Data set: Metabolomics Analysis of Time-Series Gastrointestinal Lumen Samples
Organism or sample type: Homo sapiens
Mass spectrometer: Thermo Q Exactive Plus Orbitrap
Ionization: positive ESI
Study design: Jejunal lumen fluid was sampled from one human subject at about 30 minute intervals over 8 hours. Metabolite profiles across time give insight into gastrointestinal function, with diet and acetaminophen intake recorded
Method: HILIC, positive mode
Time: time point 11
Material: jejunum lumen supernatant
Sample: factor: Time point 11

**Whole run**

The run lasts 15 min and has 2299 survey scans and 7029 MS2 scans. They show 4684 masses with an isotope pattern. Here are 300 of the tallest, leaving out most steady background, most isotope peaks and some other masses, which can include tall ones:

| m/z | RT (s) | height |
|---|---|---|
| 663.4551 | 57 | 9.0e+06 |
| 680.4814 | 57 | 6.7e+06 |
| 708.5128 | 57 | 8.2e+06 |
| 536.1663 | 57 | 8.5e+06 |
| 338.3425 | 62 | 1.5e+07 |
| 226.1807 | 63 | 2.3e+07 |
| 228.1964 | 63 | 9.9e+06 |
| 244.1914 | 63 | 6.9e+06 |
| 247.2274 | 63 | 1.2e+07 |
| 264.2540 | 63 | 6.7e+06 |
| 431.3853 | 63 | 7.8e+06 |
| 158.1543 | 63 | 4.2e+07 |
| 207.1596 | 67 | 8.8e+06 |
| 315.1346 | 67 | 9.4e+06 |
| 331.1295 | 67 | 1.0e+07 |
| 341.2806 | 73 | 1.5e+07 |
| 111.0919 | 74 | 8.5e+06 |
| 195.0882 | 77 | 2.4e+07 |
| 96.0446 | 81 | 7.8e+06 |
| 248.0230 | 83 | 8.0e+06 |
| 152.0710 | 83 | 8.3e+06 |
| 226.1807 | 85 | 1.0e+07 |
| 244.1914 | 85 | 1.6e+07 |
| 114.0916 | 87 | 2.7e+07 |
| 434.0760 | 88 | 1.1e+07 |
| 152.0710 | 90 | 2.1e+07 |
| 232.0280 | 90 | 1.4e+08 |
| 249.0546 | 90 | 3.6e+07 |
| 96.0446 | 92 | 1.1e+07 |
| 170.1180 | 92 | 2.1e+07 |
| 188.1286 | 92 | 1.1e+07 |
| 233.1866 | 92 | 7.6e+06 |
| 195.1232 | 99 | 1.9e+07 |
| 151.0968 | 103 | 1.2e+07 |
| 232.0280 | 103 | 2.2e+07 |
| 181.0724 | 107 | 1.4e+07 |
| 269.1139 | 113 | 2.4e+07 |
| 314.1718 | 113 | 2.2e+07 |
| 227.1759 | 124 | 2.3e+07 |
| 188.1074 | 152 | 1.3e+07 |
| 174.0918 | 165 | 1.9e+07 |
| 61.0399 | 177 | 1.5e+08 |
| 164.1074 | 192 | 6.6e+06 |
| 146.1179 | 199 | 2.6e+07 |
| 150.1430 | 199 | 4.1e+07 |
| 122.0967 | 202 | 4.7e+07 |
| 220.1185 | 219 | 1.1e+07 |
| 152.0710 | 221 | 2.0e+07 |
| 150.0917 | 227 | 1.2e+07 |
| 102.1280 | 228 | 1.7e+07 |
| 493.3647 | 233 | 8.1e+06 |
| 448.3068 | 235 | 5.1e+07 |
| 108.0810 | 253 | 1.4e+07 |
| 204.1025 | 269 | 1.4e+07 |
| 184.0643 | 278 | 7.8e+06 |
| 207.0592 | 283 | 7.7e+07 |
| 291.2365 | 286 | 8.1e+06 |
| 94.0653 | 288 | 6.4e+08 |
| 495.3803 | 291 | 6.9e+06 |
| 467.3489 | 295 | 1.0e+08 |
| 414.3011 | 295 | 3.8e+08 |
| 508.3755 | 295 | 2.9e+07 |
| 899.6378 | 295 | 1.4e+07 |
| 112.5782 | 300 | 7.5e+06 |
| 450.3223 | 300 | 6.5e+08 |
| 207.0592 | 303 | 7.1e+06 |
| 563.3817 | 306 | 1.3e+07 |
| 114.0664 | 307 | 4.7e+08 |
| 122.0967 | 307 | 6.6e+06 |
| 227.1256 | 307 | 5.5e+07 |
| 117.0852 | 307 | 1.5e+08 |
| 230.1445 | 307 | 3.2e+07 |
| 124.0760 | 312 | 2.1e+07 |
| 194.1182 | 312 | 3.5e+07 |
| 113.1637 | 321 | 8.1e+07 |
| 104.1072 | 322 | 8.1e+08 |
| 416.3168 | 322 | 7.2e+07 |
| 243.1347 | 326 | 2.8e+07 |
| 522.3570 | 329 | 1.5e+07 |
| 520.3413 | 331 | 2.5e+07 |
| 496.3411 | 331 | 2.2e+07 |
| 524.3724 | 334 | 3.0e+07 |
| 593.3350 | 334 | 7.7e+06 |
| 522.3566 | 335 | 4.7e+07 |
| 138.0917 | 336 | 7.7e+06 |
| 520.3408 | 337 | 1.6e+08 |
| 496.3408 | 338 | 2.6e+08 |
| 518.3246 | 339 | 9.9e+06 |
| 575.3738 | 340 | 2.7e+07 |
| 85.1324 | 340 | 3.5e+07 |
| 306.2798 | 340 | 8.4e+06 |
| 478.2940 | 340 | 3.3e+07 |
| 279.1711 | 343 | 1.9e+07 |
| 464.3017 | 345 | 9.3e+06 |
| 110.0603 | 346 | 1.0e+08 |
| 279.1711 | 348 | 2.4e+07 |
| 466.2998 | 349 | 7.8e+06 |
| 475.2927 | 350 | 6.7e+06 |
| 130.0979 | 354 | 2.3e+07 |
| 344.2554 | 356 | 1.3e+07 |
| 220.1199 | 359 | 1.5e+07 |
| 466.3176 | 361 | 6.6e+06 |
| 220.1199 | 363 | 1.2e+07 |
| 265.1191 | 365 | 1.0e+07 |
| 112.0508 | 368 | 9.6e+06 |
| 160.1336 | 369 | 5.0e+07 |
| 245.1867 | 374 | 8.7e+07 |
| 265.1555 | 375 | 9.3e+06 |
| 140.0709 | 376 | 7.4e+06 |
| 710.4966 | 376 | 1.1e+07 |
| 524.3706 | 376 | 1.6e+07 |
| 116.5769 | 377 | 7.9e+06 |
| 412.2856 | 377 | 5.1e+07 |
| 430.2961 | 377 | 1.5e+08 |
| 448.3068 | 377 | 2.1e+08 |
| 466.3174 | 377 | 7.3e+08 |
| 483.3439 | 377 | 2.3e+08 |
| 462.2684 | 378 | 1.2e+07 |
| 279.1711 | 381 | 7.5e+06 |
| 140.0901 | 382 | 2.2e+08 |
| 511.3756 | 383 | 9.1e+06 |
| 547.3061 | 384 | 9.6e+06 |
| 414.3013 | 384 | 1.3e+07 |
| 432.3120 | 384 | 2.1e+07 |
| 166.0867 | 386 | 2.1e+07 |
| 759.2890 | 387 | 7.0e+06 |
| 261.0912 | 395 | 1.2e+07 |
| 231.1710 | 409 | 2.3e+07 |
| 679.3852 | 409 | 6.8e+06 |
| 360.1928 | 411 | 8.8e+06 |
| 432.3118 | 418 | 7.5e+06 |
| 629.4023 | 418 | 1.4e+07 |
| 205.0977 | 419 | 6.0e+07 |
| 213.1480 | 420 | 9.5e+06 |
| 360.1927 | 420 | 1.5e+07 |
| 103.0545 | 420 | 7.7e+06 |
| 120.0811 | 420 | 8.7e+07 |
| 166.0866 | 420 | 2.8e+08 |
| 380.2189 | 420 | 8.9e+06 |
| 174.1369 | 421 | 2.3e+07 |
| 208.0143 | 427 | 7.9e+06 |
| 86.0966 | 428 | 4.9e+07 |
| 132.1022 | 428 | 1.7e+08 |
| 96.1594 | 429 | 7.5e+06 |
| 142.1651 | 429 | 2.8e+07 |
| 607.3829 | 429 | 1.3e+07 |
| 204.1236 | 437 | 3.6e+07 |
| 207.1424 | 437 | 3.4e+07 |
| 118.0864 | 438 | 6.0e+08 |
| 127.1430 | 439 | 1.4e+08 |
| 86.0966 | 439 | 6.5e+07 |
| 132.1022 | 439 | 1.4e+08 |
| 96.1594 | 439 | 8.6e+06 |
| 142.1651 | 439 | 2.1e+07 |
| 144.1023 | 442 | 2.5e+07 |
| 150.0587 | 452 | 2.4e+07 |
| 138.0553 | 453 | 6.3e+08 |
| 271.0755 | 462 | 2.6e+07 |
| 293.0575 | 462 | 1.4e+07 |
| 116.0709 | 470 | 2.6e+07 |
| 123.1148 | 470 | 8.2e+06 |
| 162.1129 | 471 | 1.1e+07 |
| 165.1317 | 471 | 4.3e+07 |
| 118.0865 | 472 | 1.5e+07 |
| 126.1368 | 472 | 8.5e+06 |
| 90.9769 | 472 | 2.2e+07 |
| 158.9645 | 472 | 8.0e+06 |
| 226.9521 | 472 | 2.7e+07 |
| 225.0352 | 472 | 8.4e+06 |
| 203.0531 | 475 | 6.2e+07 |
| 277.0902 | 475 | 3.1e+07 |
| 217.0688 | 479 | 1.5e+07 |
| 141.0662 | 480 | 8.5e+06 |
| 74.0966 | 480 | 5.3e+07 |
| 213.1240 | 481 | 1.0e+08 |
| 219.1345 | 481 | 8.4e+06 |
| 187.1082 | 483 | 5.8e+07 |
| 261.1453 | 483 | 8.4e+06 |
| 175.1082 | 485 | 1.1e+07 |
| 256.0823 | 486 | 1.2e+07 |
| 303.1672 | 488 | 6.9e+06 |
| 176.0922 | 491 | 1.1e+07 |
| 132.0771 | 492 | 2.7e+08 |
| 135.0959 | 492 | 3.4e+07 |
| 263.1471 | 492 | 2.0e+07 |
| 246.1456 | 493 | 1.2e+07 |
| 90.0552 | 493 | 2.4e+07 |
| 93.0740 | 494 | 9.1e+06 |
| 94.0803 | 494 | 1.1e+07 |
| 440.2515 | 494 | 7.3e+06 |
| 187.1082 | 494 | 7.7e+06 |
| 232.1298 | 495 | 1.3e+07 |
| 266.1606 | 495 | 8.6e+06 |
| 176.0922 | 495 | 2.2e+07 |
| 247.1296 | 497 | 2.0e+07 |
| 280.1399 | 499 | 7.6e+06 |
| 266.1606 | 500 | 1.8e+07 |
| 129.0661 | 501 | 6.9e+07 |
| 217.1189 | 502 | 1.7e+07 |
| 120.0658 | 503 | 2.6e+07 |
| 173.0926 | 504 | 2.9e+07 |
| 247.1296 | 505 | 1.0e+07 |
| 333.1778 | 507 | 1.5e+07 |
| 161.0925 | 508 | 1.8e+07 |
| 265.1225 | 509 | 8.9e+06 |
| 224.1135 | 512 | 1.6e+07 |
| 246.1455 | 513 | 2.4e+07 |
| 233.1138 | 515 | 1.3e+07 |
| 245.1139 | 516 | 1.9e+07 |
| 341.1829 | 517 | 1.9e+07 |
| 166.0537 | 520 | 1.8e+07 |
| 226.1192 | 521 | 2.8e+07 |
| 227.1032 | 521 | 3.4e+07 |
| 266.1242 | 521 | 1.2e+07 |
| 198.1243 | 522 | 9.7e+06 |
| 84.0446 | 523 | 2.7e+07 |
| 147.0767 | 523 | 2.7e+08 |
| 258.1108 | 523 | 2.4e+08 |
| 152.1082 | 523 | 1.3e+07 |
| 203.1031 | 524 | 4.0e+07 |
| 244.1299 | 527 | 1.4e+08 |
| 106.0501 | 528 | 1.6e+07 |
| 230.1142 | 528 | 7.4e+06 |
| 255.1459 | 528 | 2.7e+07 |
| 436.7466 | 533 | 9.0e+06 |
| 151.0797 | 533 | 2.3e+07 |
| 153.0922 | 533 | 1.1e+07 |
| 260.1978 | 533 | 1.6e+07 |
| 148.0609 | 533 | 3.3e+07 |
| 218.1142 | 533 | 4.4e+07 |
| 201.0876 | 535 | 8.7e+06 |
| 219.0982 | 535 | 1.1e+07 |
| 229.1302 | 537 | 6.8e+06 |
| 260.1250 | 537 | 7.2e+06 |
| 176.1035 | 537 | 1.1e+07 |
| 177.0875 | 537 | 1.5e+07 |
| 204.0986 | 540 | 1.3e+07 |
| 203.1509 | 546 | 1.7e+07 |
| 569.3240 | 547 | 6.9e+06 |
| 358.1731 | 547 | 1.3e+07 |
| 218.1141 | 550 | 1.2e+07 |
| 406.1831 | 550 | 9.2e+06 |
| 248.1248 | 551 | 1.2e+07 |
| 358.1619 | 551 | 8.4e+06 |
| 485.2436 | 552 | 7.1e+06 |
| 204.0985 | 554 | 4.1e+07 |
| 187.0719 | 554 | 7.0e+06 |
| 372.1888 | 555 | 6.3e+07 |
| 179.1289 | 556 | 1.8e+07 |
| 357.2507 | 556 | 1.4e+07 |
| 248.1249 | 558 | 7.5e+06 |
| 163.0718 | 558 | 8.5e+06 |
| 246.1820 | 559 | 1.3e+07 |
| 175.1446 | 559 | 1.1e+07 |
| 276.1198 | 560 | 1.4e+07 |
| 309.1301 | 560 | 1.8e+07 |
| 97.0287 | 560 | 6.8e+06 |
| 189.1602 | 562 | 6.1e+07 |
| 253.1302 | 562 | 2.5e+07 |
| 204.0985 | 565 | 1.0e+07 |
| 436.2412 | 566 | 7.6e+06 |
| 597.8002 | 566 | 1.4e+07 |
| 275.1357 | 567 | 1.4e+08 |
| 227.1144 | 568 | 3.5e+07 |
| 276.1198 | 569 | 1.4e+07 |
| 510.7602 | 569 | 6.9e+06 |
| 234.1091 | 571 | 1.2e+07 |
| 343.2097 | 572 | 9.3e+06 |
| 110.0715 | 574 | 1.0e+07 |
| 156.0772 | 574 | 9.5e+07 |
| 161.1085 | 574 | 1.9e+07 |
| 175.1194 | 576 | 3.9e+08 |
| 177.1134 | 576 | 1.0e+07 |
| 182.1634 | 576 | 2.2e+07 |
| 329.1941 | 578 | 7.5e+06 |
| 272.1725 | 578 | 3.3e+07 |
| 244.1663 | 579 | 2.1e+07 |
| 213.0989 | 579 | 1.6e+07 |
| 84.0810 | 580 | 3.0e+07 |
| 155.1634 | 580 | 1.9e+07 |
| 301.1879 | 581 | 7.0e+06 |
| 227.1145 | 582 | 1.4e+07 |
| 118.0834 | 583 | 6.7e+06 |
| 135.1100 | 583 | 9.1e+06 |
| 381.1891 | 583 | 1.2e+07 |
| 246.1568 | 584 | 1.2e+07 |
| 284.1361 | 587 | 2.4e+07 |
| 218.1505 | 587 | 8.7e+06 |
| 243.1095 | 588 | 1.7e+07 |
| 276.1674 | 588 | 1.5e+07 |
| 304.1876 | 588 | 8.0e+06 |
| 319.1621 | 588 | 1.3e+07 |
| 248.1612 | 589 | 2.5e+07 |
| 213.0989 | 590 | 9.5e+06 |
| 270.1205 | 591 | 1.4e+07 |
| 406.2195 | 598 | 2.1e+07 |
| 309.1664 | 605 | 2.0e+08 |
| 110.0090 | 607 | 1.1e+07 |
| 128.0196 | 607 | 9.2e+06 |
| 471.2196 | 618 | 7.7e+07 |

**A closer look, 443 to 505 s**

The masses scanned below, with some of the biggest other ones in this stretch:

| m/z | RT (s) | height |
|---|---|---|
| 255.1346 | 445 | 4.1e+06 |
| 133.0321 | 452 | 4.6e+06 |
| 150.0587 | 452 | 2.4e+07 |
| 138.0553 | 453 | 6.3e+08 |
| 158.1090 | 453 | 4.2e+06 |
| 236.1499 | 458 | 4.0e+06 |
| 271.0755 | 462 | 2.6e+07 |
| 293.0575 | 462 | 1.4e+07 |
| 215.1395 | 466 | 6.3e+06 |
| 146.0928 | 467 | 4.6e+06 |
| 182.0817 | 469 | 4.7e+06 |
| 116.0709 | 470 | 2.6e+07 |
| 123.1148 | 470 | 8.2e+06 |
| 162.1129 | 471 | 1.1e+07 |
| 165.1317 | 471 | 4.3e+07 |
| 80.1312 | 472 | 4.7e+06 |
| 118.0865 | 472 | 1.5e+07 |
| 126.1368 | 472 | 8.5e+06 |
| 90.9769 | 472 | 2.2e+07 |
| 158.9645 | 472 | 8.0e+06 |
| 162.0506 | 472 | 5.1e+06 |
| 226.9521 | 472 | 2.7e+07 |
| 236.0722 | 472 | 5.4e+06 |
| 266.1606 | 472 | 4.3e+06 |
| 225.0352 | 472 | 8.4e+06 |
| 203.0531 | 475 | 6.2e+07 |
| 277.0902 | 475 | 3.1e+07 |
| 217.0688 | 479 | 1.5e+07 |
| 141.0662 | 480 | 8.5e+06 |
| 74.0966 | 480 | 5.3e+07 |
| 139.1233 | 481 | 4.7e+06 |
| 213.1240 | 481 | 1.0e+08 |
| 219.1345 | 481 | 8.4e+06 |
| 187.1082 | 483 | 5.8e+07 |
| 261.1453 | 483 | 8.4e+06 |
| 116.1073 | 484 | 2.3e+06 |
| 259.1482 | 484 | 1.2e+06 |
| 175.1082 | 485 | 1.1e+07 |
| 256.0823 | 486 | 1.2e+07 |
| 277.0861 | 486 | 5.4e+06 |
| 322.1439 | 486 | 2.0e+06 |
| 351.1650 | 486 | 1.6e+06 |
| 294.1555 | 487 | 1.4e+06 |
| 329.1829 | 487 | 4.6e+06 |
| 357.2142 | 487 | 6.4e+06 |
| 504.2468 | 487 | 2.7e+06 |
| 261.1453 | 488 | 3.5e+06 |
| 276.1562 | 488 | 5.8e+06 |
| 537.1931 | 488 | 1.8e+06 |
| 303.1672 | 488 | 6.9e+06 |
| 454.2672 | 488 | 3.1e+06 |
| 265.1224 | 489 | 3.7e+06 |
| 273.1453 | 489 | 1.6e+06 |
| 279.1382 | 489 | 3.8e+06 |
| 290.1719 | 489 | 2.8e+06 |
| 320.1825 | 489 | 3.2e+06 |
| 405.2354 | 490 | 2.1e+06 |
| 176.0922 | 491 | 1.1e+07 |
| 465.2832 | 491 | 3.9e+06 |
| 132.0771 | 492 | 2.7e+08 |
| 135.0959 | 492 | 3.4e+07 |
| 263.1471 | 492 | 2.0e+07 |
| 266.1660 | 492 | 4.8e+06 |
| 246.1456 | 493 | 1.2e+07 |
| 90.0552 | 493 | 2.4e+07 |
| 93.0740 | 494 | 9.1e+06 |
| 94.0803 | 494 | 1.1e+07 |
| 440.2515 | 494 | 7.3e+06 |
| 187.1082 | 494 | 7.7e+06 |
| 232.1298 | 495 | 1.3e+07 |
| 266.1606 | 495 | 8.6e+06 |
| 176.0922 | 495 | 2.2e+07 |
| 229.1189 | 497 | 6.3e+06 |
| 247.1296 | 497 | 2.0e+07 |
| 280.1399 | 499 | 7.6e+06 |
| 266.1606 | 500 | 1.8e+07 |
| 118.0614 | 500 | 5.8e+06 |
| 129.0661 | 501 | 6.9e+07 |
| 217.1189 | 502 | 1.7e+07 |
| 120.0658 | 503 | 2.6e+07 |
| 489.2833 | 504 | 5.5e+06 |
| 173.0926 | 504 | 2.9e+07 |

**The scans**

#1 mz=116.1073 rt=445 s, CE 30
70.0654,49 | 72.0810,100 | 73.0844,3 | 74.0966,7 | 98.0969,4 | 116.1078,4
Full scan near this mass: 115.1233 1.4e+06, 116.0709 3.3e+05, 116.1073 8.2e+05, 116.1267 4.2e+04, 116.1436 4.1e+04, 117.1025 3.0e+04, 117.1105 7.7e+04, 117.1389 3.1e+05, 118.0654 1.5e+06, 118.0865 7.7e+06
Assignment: Composition C6H14NO+; not identified further. Estimated probability 1.00.
Annotated peaks: 70.0654 C4H8N+ (loss of C2H6O) | 72.0810 C4H10N+ (loss of C2H4O) | 74.0966 C4H12N+ (loss of C2H2O) | 116.1078 C6H14NO+ (precursor)

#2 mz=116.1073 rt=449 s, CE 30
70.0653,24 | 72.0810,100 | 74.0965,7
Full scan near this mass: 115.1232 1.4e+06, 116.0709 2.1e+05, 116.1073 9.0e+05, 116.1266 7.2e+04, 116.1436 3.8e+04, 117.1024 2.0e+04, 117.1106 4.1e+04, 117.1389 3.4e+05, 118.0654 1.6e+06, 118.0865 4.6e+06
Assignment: Composition C6H14NO+; not identified further. Estimated probability 1.00.
Annotated peaks: 70.0653 C4H8N+ (loss of C2H6O) | 72.0810 C4H10N+ (loss of C2H4O) | 74.0965 C4H12N+ (loss of C2H2O)

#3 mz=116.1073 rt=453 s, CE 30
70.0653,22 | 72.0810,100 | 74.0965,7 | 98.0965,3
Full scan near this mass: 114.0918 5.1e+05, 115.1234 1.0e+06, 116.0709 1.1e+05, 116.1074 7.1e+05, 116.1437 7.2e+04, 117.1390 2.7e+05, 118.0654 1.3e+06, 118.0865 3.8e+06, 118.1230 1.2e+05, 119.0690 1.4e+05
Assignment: Composition C6H14NO+; not identified further. Estimated probability 1.00.
Annotated peaks: 70.0653 C4H8N+ (loss of C2H6O) | 72.0810 C4H10N+ (loss of C2H4O) | 74.0965 C4H12N+ (loss of C2H2O)

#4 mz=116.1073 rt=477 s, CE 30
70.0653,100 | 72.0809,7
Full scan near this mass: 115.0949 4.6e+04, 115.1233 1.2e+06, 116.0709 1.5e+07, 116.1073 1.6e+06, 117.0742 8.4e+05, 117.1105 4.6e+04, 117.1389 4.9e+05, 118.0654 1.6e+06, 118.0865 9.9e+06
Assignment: Composition C6H14NO+; not identified further. Estimated probability 1.00. The spectrum may be mixed.
Annotated peaks: 70.0653 C4H8N+ (loss of C2H6O) | 72.0809 C4H10N+ (loss of C2H4O)

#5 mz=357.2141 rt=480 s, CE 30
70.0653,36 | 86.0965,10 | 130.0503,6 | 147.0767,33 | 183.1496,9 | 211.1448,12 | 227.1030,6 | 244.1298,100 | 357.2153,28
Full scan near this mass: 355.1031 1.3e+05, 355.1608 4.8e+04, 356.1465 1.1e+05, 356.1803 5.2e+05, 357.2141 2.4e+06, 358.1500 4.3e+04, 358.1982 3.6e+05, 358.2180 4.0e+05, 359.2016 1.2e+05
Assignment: Tentatively Ile-Pro-Gln, CCC(C)C(N)C(=O)N1CCCC1C(=O)NC(CCC(N)=O)C(=O)O or a related isomer (C16H28N4O5, [M+H]+). Estimated probability 0.53.
Annotated peaks: 70.0653 C4H8N+ | 86.0965 C5H12N+ | 130.0503 C5H8NO3+ | 147.0767 C5H11N2O3+ | 183.1496 C10H19N2O+ (loss of C6H10N2O4) | 211.1448 C11H19N2O2+ (loss of C5H10N2O3) | 227.1030 C10H15N2O4+ (loss of C6H14N2O) | 244.1298 C10H18N3O4+ (loss of C6H11NO) | 357.2153 C16H29N4O5+ (precursor)
Possible structures for C16H28N4O5 [M+H]+ (probability): 38% Ile-Pro-Gln, CCC(C)C(N)C(=O)N1CCCC1C(=O)NC(CCC(N)=O)C(=O)O | 20% Leu-Pro-Gln, CC(C)CC(N)C(=O)N1CCCC1C(=O)NC(CCC(N)=O)C(=O)O | 42% other

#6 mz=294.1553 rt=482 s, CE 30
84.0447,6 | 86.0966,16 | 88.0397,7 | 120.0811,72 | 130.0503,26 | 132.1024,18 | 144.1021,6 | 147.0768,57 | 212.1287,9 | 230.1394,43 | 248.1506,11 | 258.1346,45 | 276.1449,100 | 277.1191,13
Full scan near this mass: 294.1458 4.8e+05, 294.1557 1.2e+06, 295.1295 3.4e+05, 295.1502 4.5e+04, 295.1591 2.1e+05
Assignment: Likely formula C12H23NO7 ([M+H]+, ion C12H24NO7+). Estimated probability 0.89. Likely class: Carboxylic acids and derivatives.
Annotated peaks: 84.0447 C4H6NO+ | 86.0966 C5H12N+ | 88.0397 C3H6NO2+ | 120.0811 C8H10N+ | 130.0503 C5H8NO3+ (loss of C7H16O4) | 132.1024 C6H14NO2+ (loss of C6H10O5) | 144.1021 C7H14NO2+ (loss of C5H10O5) | 212.1287 C11H18NO3+ | 230.1394 C11H20NO4+ (loss of CH2O2 + H2O) | 248.1506 C11H22NO5+ (loss of CH2O2) | 258.1346 C12H20NO5+ (loss of 2 H2O) | 276.1449 C12H22NO6+ (loss of H2O)
Possible structures for C12H23NO7 [M+H]+ (probability): 7% CC(C)CC(NC(C=O)C(O)C(O)C(O)CO)C(=O)O | 6% CC(C)CC(NCC(=O)C(O)C(O)C(O)CO)C(=O)O | 87% other

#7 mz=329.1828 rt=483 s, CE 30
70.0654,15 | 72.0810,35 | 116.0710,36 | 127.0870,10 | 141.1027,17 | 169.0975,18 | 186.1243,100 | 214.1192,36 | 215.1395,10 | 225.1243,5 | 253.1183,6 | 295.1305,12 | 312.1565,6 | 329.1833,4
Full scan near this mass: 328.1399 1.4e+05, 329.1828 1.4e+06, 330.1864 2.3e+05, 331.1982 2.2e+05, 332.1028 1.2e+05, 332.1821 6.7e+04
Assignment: Tentatively Asn-Val-Pro, CC(C)C(NC(=O)C(N)CC(N)=O)C(=O)N1CCCC1C(=O)O or a related isomer (C14H24N4O5, [M+H]+). Estimated probability 0.60.
Annotated peaks: 70.0654 C4H8N+ | 72.0810 C4H10N+ | 116.0710 C5H10NO2+ | 127.0870 C6H11N2O+ | 141.1027 C7H13N2O+ (loss of C7H12N2O4) | 169.0975 C8H13N2O2+ (loss of C6H12N2O3) | 186.1243 C8H16N3O2+ (loss of C6H9NO3) | 214.1192 C9H16N3O3+ (loss of C5H9NO2) | 215.1395 C10H19N2O3+ (loss of C4H6N2O2) | 225.1243 C11H17N2O3+ (loss of C3H8N2O2) | 253.1183 C12H17N2O4+ (loss of C2H8N2O) | 312.1565 C14H22N3O5+ (loss of NH3) | 329.1833 C14H25N4O5+ (precursor)

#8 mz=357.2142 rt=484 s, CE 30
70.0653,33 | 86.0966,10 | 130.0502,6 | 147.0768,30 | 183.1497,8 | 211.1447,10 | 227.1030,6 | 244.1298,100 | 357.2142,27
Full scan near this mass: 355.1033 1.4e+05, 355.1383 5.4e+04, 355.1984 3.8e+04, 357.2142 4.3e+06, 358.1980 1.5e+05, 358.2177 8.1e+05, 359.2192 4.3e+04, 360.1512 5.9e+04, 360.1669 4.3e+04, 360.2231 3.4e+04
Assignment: Tentatively Ile-Pro-Gln, CCC(C)C(N)C(=O)N1CCCC1C(=O)NC(CCC(N)=O)C(=O)O or a related isomer (C16H28N4O5, [M+H]+). Estimated probability 0.53.
Annotated peaks: 70.0653 C4H8N+ | 86.0966 C5H12N+ | 130.0502 C5H8NO3+ | 147.0768 C5H11N2O3+ | 183.1497 C10H19N2O+ (loss of C6H10N2O4) | 211.1447 C11H19N2O2+ (loss of C5H10N2O3) | 227.1030 C10H15N2O4+ (loss of C6H14N2O) | 244.1298 C10H18N3O4+ (loss of C6H11NO) | 357.2142 C16H29N4O5+ (precursor)
Possible structures for C16H28N4O5 [M+H]+ (probability): 38% Ile-Pro-Gln, CCC(C)C(N)C(=O)N1CCCC1C(=O)NC(CCC(N)=O)C(=O)O | 20% Leu-Pro-Gln, CC(C)CC(N)C(=O)N1CCCC1C(=O)NC(CCC(N)=O)C(=O)O | 42% other

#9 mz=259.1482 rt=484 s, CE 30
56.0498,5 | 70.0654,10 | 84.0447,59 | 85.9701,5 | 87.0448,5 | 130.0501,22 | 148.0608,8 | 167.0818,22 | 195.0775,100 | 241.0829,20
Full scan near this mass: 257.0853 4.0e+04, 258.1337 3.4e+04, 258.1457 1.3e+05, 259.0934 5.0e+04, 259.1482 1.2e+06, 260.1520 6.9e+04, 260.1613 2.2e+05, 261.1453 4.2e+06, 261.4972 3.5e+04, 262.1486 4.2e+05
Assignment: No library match. No confident formula. Small ions: 84.0447 C4H6NO+, 70.0654 C4H8N+.

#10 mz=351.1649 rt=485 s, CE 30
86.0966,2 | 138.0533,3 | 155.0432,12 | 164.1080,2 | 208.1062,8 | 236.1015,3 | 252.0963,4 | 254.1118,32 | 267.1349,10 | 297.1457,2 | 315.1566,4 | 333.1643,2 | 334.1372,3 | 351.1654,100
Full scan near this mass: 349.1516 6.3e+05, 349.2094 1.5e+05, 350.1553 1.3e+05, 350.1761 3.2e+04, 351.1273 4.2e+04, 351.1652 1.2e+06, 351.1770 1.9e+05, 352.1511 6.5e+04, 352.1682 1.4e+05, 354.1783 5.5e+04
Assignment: Comes out with scan 7, and together they fit one molecule, C14H24N4O5, as [M+H]+ there and [M+Na]+ here. Tentatively Asn-Val-Pro, CC(C)C(NC(=O)C(N)CC(N)=O)C(=O)N1CCCC1C(=O)O or a related isomer (C14H24N4O5, [M+Na]+). Estimated probability 0.57. Likely class: Carboxylic acids and derivatives. This ion alone may not settle the call.
Annotated peaks: 86.0966 C5H12N+ | 138.0533 C5H9NNaO2+ | 155.0432 C4H8N2NaO3+ (loss of C10H16N2O2) | 164.1080 C10H14NO+ (loss of C4H10N3NaO4) | 208.1062 C8H15N3NaO2+ (loss of C6H9NO3) | 236.1015 C9H15N3NaO3+ (loss of C5H9NO2) | 252.0963 C9H15N3NaO4+ (loss of C5H9NO) | 254.1118 C9H17N3NaO4+ (loss of C5H7NO) | 267.1349 C13H19N2O4+ (loss of CH5N2NaO) | 297.1457 C14H21N2O5+ (loss of H3N2Na) | 351.1654 C14H24N4NaO5+ (precursor)

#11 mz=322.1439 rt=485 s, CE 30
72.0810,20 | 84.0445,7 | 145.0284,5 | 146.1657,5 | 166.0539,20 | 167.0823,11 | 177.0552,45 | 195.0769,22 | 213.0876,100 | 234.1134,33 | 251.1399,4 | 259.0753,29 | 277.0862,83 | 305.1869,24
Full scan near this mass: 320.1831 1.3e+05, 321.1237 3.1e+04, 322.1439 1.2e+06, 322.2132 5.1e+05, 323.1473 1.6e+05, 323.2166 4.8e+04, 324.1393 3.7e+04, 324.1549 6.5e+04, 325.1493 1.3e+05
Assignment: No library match. Formula candidates: C12H24N3O5S+ 0.61. If right, neutral C12H23N3O5S, [M+H]+. Under C12H24N3O5S+: fragments: 277.0862 C10H17N2O5S+, 259.0753 C10H15N2O4S+, 213.0876 C9H13N2O4+, 195.0769 C9H11N2O3+, 177.0552 C10H9O3+, 167.0823 C8H11N2O2+, 166.0539 C5H12NO3S+, 146.1657 C7H20N3+, 145.0284 C9H5O2+, 84.0445 C4H6NO+, 72.0810 C4H10N+. Mass differences fit C2H7N to 277.0862.

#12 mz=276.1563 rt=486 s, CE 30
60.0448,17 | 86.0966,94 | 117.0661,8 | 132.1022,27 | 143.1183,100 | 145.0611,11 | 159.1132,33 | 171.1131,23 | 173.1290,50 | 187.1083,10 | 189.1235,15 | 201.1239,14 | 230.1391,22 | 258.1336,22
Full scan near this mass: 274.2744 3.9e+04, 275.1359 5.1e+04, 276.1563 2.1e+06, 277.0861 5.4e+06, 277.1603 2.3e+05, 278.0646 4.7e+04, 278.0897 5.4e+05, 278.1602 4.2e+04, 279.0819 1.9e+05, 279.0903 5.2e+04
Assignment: Likely formula C11H21N3O5 ([M+H]+, ion C11H22N3O5+). Estimated probability 0.98.
Annotated peaks: 60.0448 C2H6NO+ | 86.0966 C5H12N+ (loss of C6H10N2O5) | 117.0661 C4H9N2O2+ (loss of C7H13NO3) | 132.1022 C6H14NO2+ (loss of C5H8N2O3) | 143.1183 C7H15N2O+ (loss of C4H7NO4) | 145.0611 C5H9N2O3+ (loss of C6H13NO2) | 159.1132 C7H15N2O2+ (loss of C4H7NO3) | 171.1131 C8H15N2O2+ (loss of C3H7NO3) | 173.1290 C8H17N2O2+ (loss of C3H5NO3) | 187.1083 C8H15N2O3+ (loss of C3H7NO2) | 189.1235 C8H17N2O3+ (loss of C3H5NO2) | 201.1239 C9H17N2O3+ (loss of C2H5NO2)

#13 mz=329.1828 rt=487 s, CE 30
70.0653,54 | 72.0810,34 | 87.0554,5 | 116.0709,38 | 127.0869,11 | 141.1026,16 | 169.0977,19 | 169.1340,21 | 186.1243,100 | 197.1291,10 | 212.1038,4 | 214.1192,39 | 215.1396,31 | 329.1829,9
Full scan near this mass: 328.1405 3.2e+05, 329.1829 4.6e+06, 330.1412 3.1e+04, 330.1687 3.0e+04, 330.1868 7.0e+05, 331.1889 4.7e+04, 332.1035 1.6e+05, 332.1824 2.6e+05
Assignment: Tentatively Asn-Val-Pro, CC(C)C(NC(=O)C(N)CC(N)=O)C(=O)N1CCCC1C(=O)O or a related isomer (C14H24N4O5, [M+H]+). Estimated probability 0.59. Likely class: Carboxylic acids and derivatives.
Annotated peaks: 70.0653 C4H8N+ | 72.0810 C4H10N+ | 87.0554 C3H7N2O+ | 116.0709 C5H10NO2+ | 127.0869 C6H11N2O+ | 141.1026 C7H13N2O+ (loss of C7H12N2O4) | 169.0977 C8H13N2O2+ (loss of C6H12N2O3) | 169.1340 C9H17N2O+ (loss of C5H8N2O4) | 186.1243 C8H16N3O2+ (loss of C6H9NO3) | 197.1291 C10H17N2O2+ (loss of C4H8N2O3) | 212.1038 C9H14N3O3+ (loss of C5H11NO2) | 214.1192 C9H16N3O3+ (loss of C5H9NO2) | 215.1396 C10H19N2O3+ (loss of C4H6N2O2) | 329.1829 C14H25N4O5+ (precursor)

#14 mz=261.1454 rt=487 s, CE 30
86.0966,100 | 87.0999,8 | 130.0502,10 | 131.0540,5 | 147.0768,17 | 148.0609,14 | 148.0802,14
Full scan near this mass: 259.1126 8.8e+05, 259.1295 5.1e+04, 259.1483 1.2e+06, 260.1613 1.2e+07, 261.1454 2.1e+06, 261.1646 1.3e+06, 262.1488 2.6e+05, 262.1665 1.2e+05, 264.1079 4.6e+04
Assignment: Likely formula C11H20N2O5 ([M+H]+, ion C11H21N2O5+). Estimated probability 0.96.
Annotated peaks: 86.0966 C5H12N+ (loss of C6H9NO5) | 130.0502 C5H8NO3+ (loss of C6H13NO2) | 147.0768 C5H11N2O3+ (loss of C6H10O2) | 148.0609 C5H10NO4+ (loss of C6H11NO)
Possible structures for C11H20N2O5 [M+H]+ (probability): 16% Isoleucylglutamate, CCC(C)C(N)C(=O)NC(CCC(=O)O)C(=O)O | 8% Leu-Glu, CC(C)CC(N)C(=O)NC(CCC(=O)O)C(=O)O | 76% other

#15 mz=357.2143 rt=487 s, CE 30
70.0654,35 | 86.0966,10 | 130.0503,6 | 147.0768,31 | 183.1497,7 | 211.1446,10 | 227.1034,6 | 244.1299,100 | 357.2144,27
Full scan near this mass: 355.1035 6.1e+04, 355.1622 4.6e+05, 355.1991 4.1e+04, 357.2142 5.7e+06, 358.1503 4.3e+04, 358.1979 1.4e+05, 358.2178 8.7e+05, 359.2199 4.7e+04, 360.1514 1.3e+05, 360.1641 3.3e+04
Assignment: Tentatively Ile-Pro-Gln, CCC(C)C(N)C(=O)N1CCCC1C(=O)NC(CCC(N)=O)C(=O)O or a related isomer (C16H28N4O5, [M+H]+). Estimated probability 0.53.
Annotated peaks: 70.0654 C4H8N+ | 86.0966 C5H12N+ | 130.0503 C5H8NO3+ | 147.0768 C5H11N2O3+ | 183.1497 C10H19N2O+ (loss of C6H10N2O4) | 211.1446 C11H19N2O2+ (loss of C5H10N2O3) | 227.1034 C10H15N2O4+ (loss of C6H14N2O) | 244.1299 C10H18N3O4+ (loss of C6H11NO) | 357.2144 C16H29N4O5+ (precursor)
Possible structures for C16H28N4O5 [M+H]+ (probability): 38% Ile-Pro-Gln, CCC(C)C(N)C(=O)N1CCCC1C(=O)NC(CCC(N)=O)C(=O)O | 20% Leu-Pro-Gln, CC(C)CC(N)C(=O)N1CCCC1C(=O)NC(CCC(N)=O)C(=O)O | 42% other

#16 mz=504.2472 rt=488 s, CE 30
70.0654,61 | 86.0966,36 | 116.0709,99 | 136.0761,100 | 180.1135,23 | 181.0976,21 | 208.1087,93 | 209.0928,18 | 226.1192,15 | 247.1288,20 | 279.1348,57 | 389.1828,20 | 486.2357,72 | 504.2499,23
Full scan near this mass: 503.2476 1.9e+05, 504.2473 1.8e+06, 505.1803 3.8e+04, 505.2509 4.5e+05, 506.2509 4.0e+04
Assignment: Likely formula C24H33N5O7 ([M+H]+, ion C24H34N5O7+). Estimated probability 0.99.
Annotated peaks: 70.0654 C4H8N+ | 86.0966 C5H12N+ | 116.0709 C5H10NO2+ | 136.0761 C8H10NO+ | 180.1135 C9H14N3O+ | 181.0976 C9H13N2O2+ | 208.1087 C10H14N3O2+ | 209.0928 C10H13N2O3+ | 226.1192 C10H16N3O3+ | 247.1288 C10H19N2O5+ | 279.1348 C14H19N2O4+ | 389.1828 C19H25N4O5+ (loss of C5H9NO2) | 486.2357 C24H32N5O6+ (loss of H2O) | 504.2499 C24H34N5O7+ (precursor)
Possible structures for C24H33N5O7 [M+H]+ (probability): 21% NC(=O)CCC(N)C(=O)N1CCCC1C(=O)NC(Cc1ccc(O)cc1)C(=O)N1CCCC1C(=O)O (in silico) | 79% other

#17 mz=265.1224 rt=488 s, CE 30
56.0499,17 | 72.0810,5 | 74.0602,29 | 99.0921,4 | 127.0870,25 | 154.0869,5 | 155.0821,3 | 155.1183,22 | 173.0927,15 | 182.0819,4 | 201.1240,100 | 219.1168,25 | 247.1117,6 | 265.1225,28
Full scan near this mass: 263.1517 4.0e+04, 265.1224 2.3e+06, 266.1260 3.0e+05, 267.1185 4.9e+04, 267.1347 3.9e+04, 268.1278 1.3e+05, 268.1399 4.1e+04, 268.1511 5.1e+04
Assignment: Likely formula C10H20N2O4S ([M+H]+, ion C10H21N2O4S+). Estimated probability 0.99.
Annotated peaks: 56.0499 C3H6N+ | 72.0810 C4H10N+ (loss of C6H11NO4S) | 74.0602 C3H8NO+ (loss of C7H13NO3S) | 127.0870 C6H11N2O+ (loss of C4H10O3S) | 154.0869 C8H12NO2+ | 155.1183 C8H15N2O+ (loss of C2H6O3S) | 173.0927 C7H13N2O3+ (loss of C3H8OS) | 201.1240 C9H17N2O3+ (loss of CH4OS) | 219.1168 C9H19N2O2S+ (loss of CH2O2) | 247.1117 C10H19N2O3S+ (loss of H2O) | 265.1225 C10H21N2O4S+ (precursor)
Possible structures for C10H20N2O4S [M+H]+ (probability): 19% CC(C)C(NC(=O)C(N)CCS(C)=O)C(=O)O (in silico) | 81% other

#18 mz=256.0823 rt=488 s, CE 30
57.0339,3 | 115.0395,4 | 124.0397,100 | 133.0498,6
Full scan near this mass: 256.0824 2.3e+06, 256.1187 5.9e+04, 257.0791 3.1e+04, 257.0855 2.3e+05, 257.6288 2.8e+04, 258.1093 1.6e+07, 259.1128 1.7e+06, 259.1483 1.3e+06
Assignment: [M]+ of C11H14NO6, probably ribosylnicotinic acid, O=C([O-])c1ccc[n+](C2OC(CO)C(O)C2O)c1. Estimated probability 0.83.
Annotated peaks: 124.0397 C6H6NO2+ from *[n+]1cccc(C(=O)[O-])c1 | 133.0498 C5H9O4+ from *C1OC(CO)C(O)C1O
Possible structures for C11H13NO6 [M]+ (probability): 83% ribosylnicotinic acid, O=C([O-])c1ccc[n+](C2OC(CO)C(O)C2O)c1 | 17% other

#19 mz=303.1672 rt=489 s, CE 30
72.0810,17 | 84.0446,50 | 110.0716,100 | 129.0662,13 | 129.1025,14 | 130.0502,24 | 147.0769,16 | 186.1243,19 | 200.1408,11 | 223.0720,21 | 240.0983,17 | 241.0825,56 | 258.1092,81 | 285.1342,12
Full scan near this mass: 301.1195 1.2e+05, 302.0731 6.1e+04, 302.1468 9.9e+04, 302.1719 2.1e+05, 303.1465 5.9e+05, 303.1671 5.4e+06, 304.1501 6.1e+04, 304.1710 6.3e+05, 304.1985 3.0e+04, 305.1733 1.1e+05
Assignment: Likely formula C12H22N4O5 ([M+H]+, ion C12H23N4O5+). Estimated probability 0.98.
Annotated peaks: 72.0810 C4H10N+ | 84.0446 C4H6NO+ | 110.0716 C5H8N3+ (loss of C7H15NO5) | 129.0662 C5H9N2O2+ (loss of C7H14N2O3) | 129.1025 C6H13N2O+ (loss of C6H10N2O4) | 130.0502 C5H8NO3+ (loss of C7H15N3O2) | 147.0769 C5H11N2O3+ (loss of C7H12N2O2) | 186.1243 C8H16N3O2+ (loss of C4H7NO3) | 200.1408 C9H18N3O2+ (loss of C3H5NO3) | 240.0983 C10H14N3O4+ | 258.1092 C10H16N3O5+ (loss of C2H7N)

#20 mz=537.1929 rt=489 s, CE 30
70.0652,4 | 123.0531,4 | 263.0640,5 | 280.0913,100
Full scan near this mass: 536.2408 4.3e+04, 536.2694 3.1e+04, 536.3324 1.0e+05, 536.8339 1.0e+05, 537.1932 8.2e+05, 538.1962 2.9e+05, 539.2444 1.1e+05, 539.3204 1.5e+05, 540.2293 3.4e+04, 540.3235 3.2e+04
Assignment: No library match. No confident formula.

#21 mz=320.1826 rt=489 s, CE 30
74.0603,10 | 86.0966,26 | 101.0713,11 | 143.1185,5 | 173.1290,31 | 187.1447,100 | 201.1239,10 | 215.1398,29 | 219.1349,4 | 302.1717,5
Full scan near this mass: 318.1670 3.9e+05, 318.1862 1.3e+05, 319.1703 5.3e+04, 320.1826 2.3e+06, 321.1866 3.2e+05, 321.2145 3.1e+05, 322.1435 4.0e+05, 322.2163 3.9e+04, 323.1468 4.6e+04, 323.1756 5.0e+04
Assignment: Likely formula C13H25N3O6 ([M+H]+, ion C13H26N3O6+). Estimated probability 0.97.
Annotated peaks: 74.0603 C3H8NO+ | 86.0966 C5H12N+ | 101.0713 C4H9N2O+ | 143.1185 C7H15N2O+ (loss of C6H11NO5) | 173.1290 C8H17N2O2+ (loss of C5H9NO4) | 187.1447 C9H19N2O2+ (loss of C4H7NO4) | 201.1239 C9H17N2O3+ (loss of C4H9NO3) | 215.1398 C10H19N2O3+ (loss of C3H7NO3) | 302.1717 C13H24N3O5+ (loss of H2O)
Possible structures for C13H25N3O6 [M+H]+ (probability): 6% Thr-Leu-Ser, CC(C)CC(NC(=O)C(N)C(C)O)C(=O)NC(CO)C(=O)O | 4% Thr-Ile-Ser, CCC(C)C(NC(=O)C(N)C(C)O)C(=O)NC(CO)C(=O)O | 90% other

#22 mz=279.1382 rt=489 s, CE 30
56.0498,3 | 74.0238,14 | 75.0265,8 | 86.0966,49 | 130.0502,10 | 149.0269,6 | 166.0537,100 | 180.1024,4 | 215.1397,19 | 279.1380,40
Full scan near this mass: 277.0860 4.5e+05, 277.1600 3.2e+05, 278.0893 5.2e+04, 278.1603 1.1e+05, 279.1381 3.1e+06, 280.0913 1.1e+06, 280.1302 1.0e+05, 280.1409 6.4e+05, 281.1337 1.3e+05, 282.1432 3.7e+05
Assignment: Composition C11H23N2O4S+; not identified further. Estimated probability 0.98.
Annotated peaks: 74.0238 C2H4NO2+ | 75.0265 C3H7S+ | 86.0966 C5H12N+ (loss of C6H11NO4S) | 130.0502 C5H8NO3+ (loss of C6H15NOS) | 149.0269 C5H9O3S+ (loss of C6H14N2O) | 166.0537 C5H12NO3S+ (loss of C6H11NO) | 180.1024 C10H14NO2+ | 215.1397 C10H19N2O3+ (loss of CH4OS) | 279.1380 C11H23N2O4S+ (precursor)

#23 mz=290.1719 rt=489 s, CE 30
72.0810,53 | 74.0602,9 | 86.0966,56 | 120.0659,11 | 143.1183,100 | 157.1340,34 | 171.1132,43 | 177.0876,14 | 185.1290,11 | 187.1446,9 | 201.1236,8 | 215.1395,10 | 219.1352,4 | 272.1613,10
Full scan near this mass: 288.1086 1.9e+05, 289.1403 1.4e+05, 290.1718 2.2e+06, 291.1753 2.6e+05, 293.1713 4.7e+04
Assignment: Likely formula C12H23N3O5 ([M+H]+, ion C12H24N3O5+). Estimated probability 1.00.
Annotated peaks: 72.0810 C4H10N+ | 74.0602 C3H8NO+ | 86.0966 C5H12N+ | 120.0659 C4H10NO3+ (loss of C8H14N2O2) | 143.1183 C7H15N2O+ (loss of C5H9NO4) | 157.1340 C8H17N2O+ (loss of C4H7NO4) | 171.1132 C8H15N2O2+ (loss of C4H9NO3) | 177.0876 C6H13N2O4+ (loss of C6H11NO) | 185.1290 C9H17N2O2+ (loss of C3H7NO3) | 187.1446 C9H19N2O2+ (loss of C3H5NO3) | 201.1236 C9H17N2O3+ (loss of C3H7NO2) | 215.1395 C10H19N2O3+ (loss of C2H5NO2) | 219.1352 C9H19N2O4+ (loss of C3H5NO) | 272.1613 C12H22N3O4+ (loss of H2O)

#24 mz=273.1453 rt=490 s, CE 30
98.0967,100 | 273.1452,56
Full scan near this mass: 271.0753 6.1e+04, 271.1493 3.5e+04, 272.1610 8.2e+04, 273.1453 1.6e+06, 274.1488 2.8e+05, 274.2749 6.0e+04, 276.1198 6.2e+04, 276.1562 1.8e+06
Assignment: Composition C12H21N2O5+; not identified further. This ion alone may not settle the call. Estimated probability 0.96.
Annotated peaks: 98.0967 C6H12N+ (loss of C6H9NO5) | 273.1452 C12H21N2O5+ (precursor)

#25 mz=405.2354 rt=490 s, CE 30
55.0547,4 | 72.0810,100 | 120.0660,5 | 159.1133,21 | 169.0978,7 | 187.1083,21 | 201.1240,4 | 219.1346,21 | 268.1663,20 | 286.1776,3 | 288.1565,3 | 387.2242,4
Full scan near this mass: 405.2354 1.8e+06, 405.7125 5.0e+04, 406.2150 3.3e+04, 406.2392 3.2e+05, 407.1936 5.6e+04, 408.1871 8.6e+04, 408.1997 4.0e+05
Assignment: Likely formula C17H32N4O7 ([M+H]+, ion C17H33N4O7+). Estimated probability 0.99.
Annotated peaks: 72.0810 C4H10N+ | 120.0660 C4H10NO3+ | 159.1133 C7H15N2O2+ | 169.0978 C8H13N2O2+ | 187.1083 C8H15N2O3+ | 201.1240 C9H17N2O3+ | 219.1346 C9H19N2O4+ (loss of C8H14N2O3) | 268.1663 C13H22N3O3+ (loss of C4H11NO4)
Possible structures for C17H32N4O7 [M+H]+ (probability): 14% CC(C)C(N)C(=O)NC(CO)C(=O)NC(C(=O)NC(C(=O)O)C(C)O)C(C)C (in silico) | 86% other

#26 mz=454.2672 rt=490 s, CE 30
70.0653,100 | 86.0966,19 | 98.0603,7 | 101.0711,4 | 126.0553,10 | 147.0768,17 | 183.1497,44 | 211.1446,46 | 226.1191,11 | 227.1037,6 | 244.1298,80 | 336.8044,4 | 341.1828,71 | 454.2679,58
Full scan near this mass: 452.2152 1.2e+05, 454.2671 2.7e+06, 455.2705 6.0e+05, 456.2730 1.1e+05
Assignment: Likely formula C21H35N5O6 ([M+H]+, ion C21H36N5O6+). Estimated probability 0.99.
Annotated peaks: 70.0653 C4H8N+ | 86.0966 C5H12N+ | 98.0603 C5H8NO+ | 101.0711 C4H9N2O+ | 126.0553 C6H8NO2+ | 147.0768 C5H11N2O3+ | 183.1497 C10H19N2O+ | 211.1446 C11H19N2O2+ | 226.1191 C10H16N3O3+ | 227.1037 C10H15N2O4+ | 244.1298 C10H18N3O4+ | 341.1828 C15H25N4O5+ (loss of C6H11NO) | 454.2679 C21H36N5O6+ (precursor)
Possible structures for C21H35N5O6 [M+H]+ (probability): 12% CC(C)CC(N)C(=O)N1CCCC1C(=O)N1CCCC1C(=O)NC(CCC(N)=O)C(=O)O (in silico) | 5% CCC(C)C(N)C(=O)N1CCCC1C(=O)N1CCCC1C(=O)NC(CCC(N)=O)C(=O)O (in silico) | 83% other

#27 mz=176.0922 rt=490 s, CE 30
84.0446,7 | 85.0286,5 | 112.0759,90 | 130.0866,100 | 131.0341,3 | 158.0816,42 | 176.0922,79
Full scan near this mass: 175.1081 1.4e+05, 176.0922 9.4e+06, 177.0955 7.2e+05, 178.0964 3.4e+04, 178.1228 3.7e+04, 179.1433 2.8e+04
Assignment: Level 2: C7H13NO4 | [M+H]+ | CCNC(CCC(=O)O)C(=O)O.
Annotated peaks: 84.0446 C4H6NO+ (loss of C3H8O3) | 85.0286 C4H5O2+ (loss of C3H9NO2) | 112.0759 C6H10NO+ (loss of CH2O2 + H2O) | 130.0866 C6H12NO2+ (loss of CH2O2) | 131.0341 C5H7O4+ (loss of C2H7N) | 158.0816 C7H12NO3+ (loss of H2O) | 176.0922 C7H14NO4+ (precursor)

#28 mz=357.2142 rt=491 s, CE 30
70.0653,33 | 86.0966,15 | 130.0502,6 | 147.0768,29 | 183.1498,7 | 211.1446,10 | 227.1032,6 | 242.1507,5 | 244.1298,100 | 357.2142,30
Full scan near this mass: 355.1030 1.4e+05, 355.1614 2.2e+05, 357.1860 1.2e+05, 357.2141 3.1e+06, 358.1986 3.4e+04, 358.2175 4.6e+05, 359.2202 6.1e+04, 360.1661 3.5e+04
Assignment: Likely formula C16H28N4O5 ([M+H]+, ion C16H29N4O5+). Estimated probability 0.98.
Annotated peaks: 70.0653 C4H8N+ | 86.0966 C5H12N+ | 130.0502 C5H8NO3+ | 147.0768 C5H11N2O3+ | 183.1498 C10H19N2O+ (loss of C6H10N2O4) | 211.1446 C11H19N2O2+ (loss of C5H10N2O3) | 227.1032 C10H15N2O4+ (loss of C6H14N2O) | 242.1507 C11H20N3O3+ (loss of C5H9NO2) | 244.1298 C10H18N3O4+ (loss of C6H11NO) | 357.2142 C16H29N4O5+ (precursor)
Possible structures for C16H28N4O5 [M+H]+ (probability): 24% Leu-Pro-Gln, CC(C)CC(N)C(=O)N1CCCC1C(=O)NC(CCC(N)=O)C(=O)O | 15% Ile-Pro-Gln, CCC(C)C(N)C(=O)N1CCCC1C(=O)NC(CCC(N)=O)C(=O)O | 61% other

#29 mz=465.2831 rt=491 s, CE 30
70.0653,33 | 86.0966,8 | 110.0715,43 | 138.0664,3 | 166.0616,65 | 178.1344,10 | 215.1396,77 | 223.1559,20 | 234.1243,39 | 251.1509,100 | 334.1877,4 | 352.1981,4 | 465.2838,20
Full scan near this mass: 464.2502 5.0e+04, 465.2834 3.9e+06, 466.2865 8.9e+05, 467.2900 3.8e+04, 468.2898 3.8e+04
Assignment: Likely formula C22H36N6O5 ([M+H]+, ion C22H37N6O5+). Estimated probability 1.00.
Annotated peaks: 70.0653 C4H8N+ | 86.0966 C5H12N+ | 110.0715 C5H8N3+ | 166.0616 C7H8N3O2+ | 178.1344 C10H16N3+ | 215.1396 C10H19N2O3+ | 223.1559 C11H19N4O+ | 234.1243 C12H16N3O2+ | 251.1509 C12H19N4O2+ | 352.1981 C16H26N5O4+ (loss of C6H11NO) | 465.2838 C22H37N6O5+ (precursor)
Possible structures for C22H36N6O5 [M+H]+ (probability): 12% CC(C)CC(N)C(=O)NC(Cc1cnc[nH]1)C(=O)N1CCCC1C(=O)NC(C(=O)O)C(C)C (in silico) | 5% CCC(C)C(N)C(=O)NC(Cc1cnc[nH]1)C(=O)N1CCCC1C(=O)NC(C(=O)O)C(C)C (in silico) | 83% other

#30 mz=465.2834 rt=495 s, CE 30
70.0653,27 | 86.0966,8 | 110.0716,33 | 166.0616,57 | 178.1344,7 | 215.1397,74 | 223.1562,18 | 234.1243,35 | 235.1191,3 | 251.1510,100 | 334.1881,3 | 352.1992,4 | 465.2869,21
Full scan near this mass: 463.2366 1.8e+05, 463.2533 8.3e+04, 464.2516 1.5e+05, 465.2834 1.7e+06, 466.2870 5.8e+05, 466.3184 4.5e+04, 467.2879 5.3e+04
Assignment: Likely formula C22H36N6O5 ([M+H]+, ion C22H37N6O5+). Estimated probability 1.00.
Annotated peaks: 70.0653 C4H8N+ | 86.0966 C5H12N+ | 110.0716 C5H8N3+ | 166.0616 C7H8N3O2+ | 178.1344 C10H16N3+ | 215.1397 C10H19N2O3+ | 223.1562 C11H19N4O+ | 234.1243 C12H16N3O2+ | 251.1510 C12H19N4O2+ | 352.1992 C16H26N5O4+ (loss of C6H11NO) | 465.2869 C22H37N6O5+ (precursor)
Possible structures for C22H36N6O5 [M+H]+ (probability): 12% CC(C)CC(N)C(=O)NC(Cc1cnc[nH]1)C(=O)N1CCCC1C(=O)NC(C(=O)O)C(C)C (in silico) | 5% CCC(C)C(N)C(=O)NC(Cc1cnc[nH]1)C(=O)N1CCCC1C(=O)NC(C(=O)O)C(C)C (in silico) | 83% other

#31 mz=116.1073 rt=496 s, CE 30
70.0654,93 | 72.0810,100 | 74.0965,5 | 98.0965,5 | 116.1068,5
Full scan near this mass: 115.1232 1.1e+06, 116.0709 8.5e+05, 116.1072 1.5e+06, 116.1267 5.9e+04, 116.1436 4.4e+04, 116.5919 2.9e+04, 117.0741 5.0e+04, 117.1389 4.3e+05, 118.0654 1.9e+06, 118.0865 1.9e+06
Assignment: Composition C6H14NO+; not identified further. Estimated probability 1.00.
Annotated peaks: 70.0654 C4H8N+ (loss of C2H6O) | 72.0810 C4H10N+ (loss of C2H4O) | 74.0965 C4H12N+ (loss of C2H2O) | 98.0965 C6H12N+ (loss of H2O) | 116.1068 C6H14NO+ (precursor)

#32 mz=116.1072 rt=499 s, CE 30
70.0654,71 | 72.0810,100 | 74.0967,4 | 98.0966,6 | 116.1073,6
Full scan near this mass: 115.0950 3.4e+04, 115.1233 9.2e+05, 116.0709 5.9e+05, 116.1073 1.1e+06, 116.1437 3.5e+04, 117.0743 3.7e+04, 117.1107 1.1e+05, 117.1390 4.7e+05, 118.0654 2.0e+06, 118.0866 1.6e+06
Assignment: Composition C6H14NO+; not identified further. Estimated probability 1.00.
Annotated peaks: 70.0654 C4H8N+ (loss of C2H6O) | 72.0810 C4H10N+ (loss of C2H4O) | 74.0967 C4H12N+ (loss of C2H2O) | 98.0966 C6H12N+ (loss of H2O) | 116.1073 C6H14NO+ (precursor)

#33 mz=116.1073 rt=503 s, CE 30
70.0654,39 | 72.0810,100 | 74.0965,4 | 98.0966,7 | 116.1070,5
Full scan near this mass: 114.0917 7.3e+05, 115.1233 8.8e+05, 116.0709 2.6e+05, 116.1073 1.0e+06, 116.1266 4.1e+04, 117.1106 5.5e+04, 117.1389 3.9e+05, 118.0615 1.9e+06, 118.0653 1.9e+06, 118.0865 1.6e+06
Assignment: Composition C6H14NO+; not identified further. Estimated probability 1.00.
Annotated peaks: 70.0654 C4H8N+ (loss of C2H6O) | 72.0810 C4H10N+ (loss of C2H4O) | 98.0966 C6H12N+ (loss of H2O) | 116.1070 C6H14NO+ (precursor)

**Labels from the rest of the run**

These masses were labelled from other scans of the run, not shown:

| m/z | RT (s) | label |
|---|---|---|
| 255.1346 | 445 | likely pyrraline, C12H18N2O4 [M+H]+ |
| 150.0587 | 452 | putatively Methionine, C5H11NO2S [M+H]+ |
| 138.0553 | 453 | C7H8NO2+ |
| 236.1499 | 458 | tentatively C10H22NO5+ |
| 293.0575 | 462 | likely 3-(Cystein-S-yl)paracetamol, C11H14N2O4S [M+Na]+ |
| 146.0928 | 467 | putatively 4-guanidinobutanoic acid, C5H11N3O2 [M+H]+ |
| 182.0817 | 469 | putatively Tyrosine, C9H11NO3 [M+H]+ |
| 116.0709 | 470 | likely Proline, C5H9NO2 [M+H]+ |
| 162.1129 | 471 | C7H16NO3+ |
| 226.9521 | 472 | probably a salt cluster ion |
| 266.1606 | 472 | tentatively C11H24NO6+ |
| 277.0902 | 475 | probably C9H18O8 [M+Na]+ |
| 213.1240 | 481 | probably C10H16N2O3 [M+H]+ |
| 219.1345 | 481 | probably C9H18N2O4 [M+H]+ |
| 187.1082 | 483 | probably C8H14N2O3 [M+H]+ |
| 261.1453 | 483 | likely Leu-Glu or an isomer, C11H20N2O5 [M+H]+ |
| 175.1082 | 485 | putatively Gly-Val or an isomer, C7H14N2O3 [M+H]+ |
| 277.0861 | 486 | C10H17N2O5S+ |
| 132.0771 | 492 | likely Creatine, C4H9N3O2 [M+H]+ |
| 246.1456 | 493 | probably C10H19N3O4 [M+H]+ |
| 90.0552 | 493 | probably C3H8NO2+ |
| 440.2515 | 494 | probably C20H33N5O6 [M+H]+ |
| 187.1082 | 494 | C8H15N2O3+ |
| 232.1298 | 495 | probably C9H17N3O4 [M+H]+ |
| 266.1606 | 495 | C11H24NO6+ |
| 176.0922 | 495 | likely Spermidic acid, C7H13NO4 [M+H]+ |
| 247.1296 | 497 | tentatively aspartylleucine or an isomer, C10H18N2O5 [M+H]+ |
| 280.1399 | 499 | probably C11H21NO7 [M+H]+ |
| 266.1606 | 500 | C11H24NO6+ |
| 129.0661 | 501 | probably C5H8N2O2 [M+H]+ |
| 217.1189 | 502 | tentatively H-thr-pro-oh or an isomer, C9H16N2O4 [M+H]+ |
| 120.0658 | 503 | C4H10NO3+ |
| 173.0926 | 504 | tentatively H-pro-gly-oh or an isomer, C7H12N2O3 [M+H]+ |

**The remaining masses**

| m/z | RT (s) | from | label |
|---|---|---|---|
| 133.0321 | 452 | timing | probably [M+H-NH3]+ of the molecule that gives 150.0587 (putatively Methionine) |
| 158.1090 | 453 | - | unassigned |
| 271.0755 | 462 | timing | probably [M+H]+ of the molecule that gives 293.0575 (likely 3-(Cystein-S-yl)paracetamol) |
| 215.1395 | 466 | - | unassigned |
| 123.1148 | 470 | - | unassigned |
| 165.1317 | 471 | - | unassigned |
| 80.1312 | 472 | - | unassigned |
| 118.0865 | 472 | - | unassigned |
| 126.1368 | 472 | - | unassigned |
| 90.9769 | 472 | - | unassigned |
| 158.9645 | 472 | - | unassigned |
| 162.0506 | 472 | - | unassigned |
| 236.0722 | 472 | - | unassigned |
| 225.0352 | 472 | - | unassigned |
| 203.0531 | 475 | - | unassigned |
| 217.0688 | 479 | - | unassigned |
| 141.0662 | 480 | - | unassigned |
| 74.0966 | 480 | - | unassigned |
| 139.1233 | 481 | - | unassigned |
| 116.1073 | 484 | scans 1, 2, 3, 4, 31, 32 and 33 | C6H14NO+ |
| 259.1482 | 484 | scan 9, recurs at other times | unassigned (perhaps background, or a peak's tail) |
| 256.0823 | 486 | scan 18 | likely ribosylnicotinic acid, C11H14NO6 [M]+ |
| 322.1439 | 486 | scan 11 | unassigned |
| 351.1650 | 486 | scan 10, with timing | probably [M+Na]+ of the molecule that gives 329.1829 (tentatively Asn-Val-Pro or an isomer) |
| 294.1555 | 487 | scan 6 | probably C12H23NO7 [M+H]+ |
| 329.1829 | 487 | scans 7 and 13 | tentatively Asn-Val-Pro or an isomer, C14H24N4O5 [M+H]+ |
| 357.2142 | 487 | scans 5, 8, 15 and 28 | tentatively Ile-Pro-Gln or an isomer, C16H28N4O5 [M+H]+ |
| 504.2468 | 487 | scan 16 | probably C24H33N5O7 [M+H]+ |
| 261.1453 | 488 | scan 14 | probably C11H20N2O5 [M+H]+ |
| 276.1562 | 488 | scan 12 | probably C11H21N3O5 [M+H]+ |
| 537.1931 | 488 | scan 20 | unassigned |
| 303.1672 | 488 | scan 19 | probably C12H22N4O5 [M+H]+ |
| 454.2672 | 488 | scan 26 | probably C21H35N5O6 [M+H]+ |
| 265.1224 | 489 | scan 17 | probably C10H20N2O4S [M+H]+ |
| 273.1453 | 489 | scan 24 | probably C12H21N2O5+ |
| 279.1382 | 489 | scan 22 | C11H23N2O4S+ |
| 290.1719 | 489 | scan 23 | probably C12H23N3O5 [M+H]+ |
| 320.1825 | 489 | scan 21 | probably C13H25N3O6 [M+H]+ |
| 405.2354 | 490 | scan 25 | probably C17H32N4O7 [M+H]+ |
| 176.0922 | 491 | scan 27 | putatively CCNC(CCC(=O)O)C(=O)O, C7H13NO4 [M+H]+ |
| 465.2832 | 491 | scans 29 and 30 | probably C22H36N6O5 [M+H]+ |
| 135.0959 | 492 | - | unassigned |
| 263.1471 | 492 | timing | probably [2M+H]+ of the molecule that gives 132.0771 (likely Creatine) |
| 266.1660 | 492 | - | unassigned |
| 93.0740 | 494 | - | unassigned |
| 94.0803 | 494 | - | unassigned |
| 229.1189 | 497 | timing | probably [M+H-H2O]+ of the molecule that gives 247.1296 (tentatively aspartylleucine or an isomer) |
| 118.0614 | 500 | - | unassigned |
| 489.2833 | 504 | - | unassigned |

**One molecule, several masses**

- At 452 s, 2 masses probably come from one molecule, putatively Methionine (C5H11NO2S): 150.0587 [M+H]+ and 133.0321 [M+H-NH3]+.
- At 462 s, 2 masses probably come from one molecule, likely 3-(Cystein-S-yl)paracetamol (C11H14N2O4S): 293.0575 [M+Na]+ and 271.0755 [M+H]+.
- At 487 s, 2 masses probably come from one molecule, tentatively Asn-Val-Pro or an isomer (C14H24N4O5): 329.1829 [M+H]+ and 351.1650 [M+Na]+.
- At 492 s, 2 masses probably come from one molecule, likely Creatine (C4H9N3O2): 132.0771 [M+H]+ and 263.1471 [2M+H]+.
- At 497 s, 2 masses probably come from one molecule, tentatively aspartylleucine or an isomer (C10H18N2O5): 247.1296 [M+H]+ and 229.1189 [M+H-H2O]+.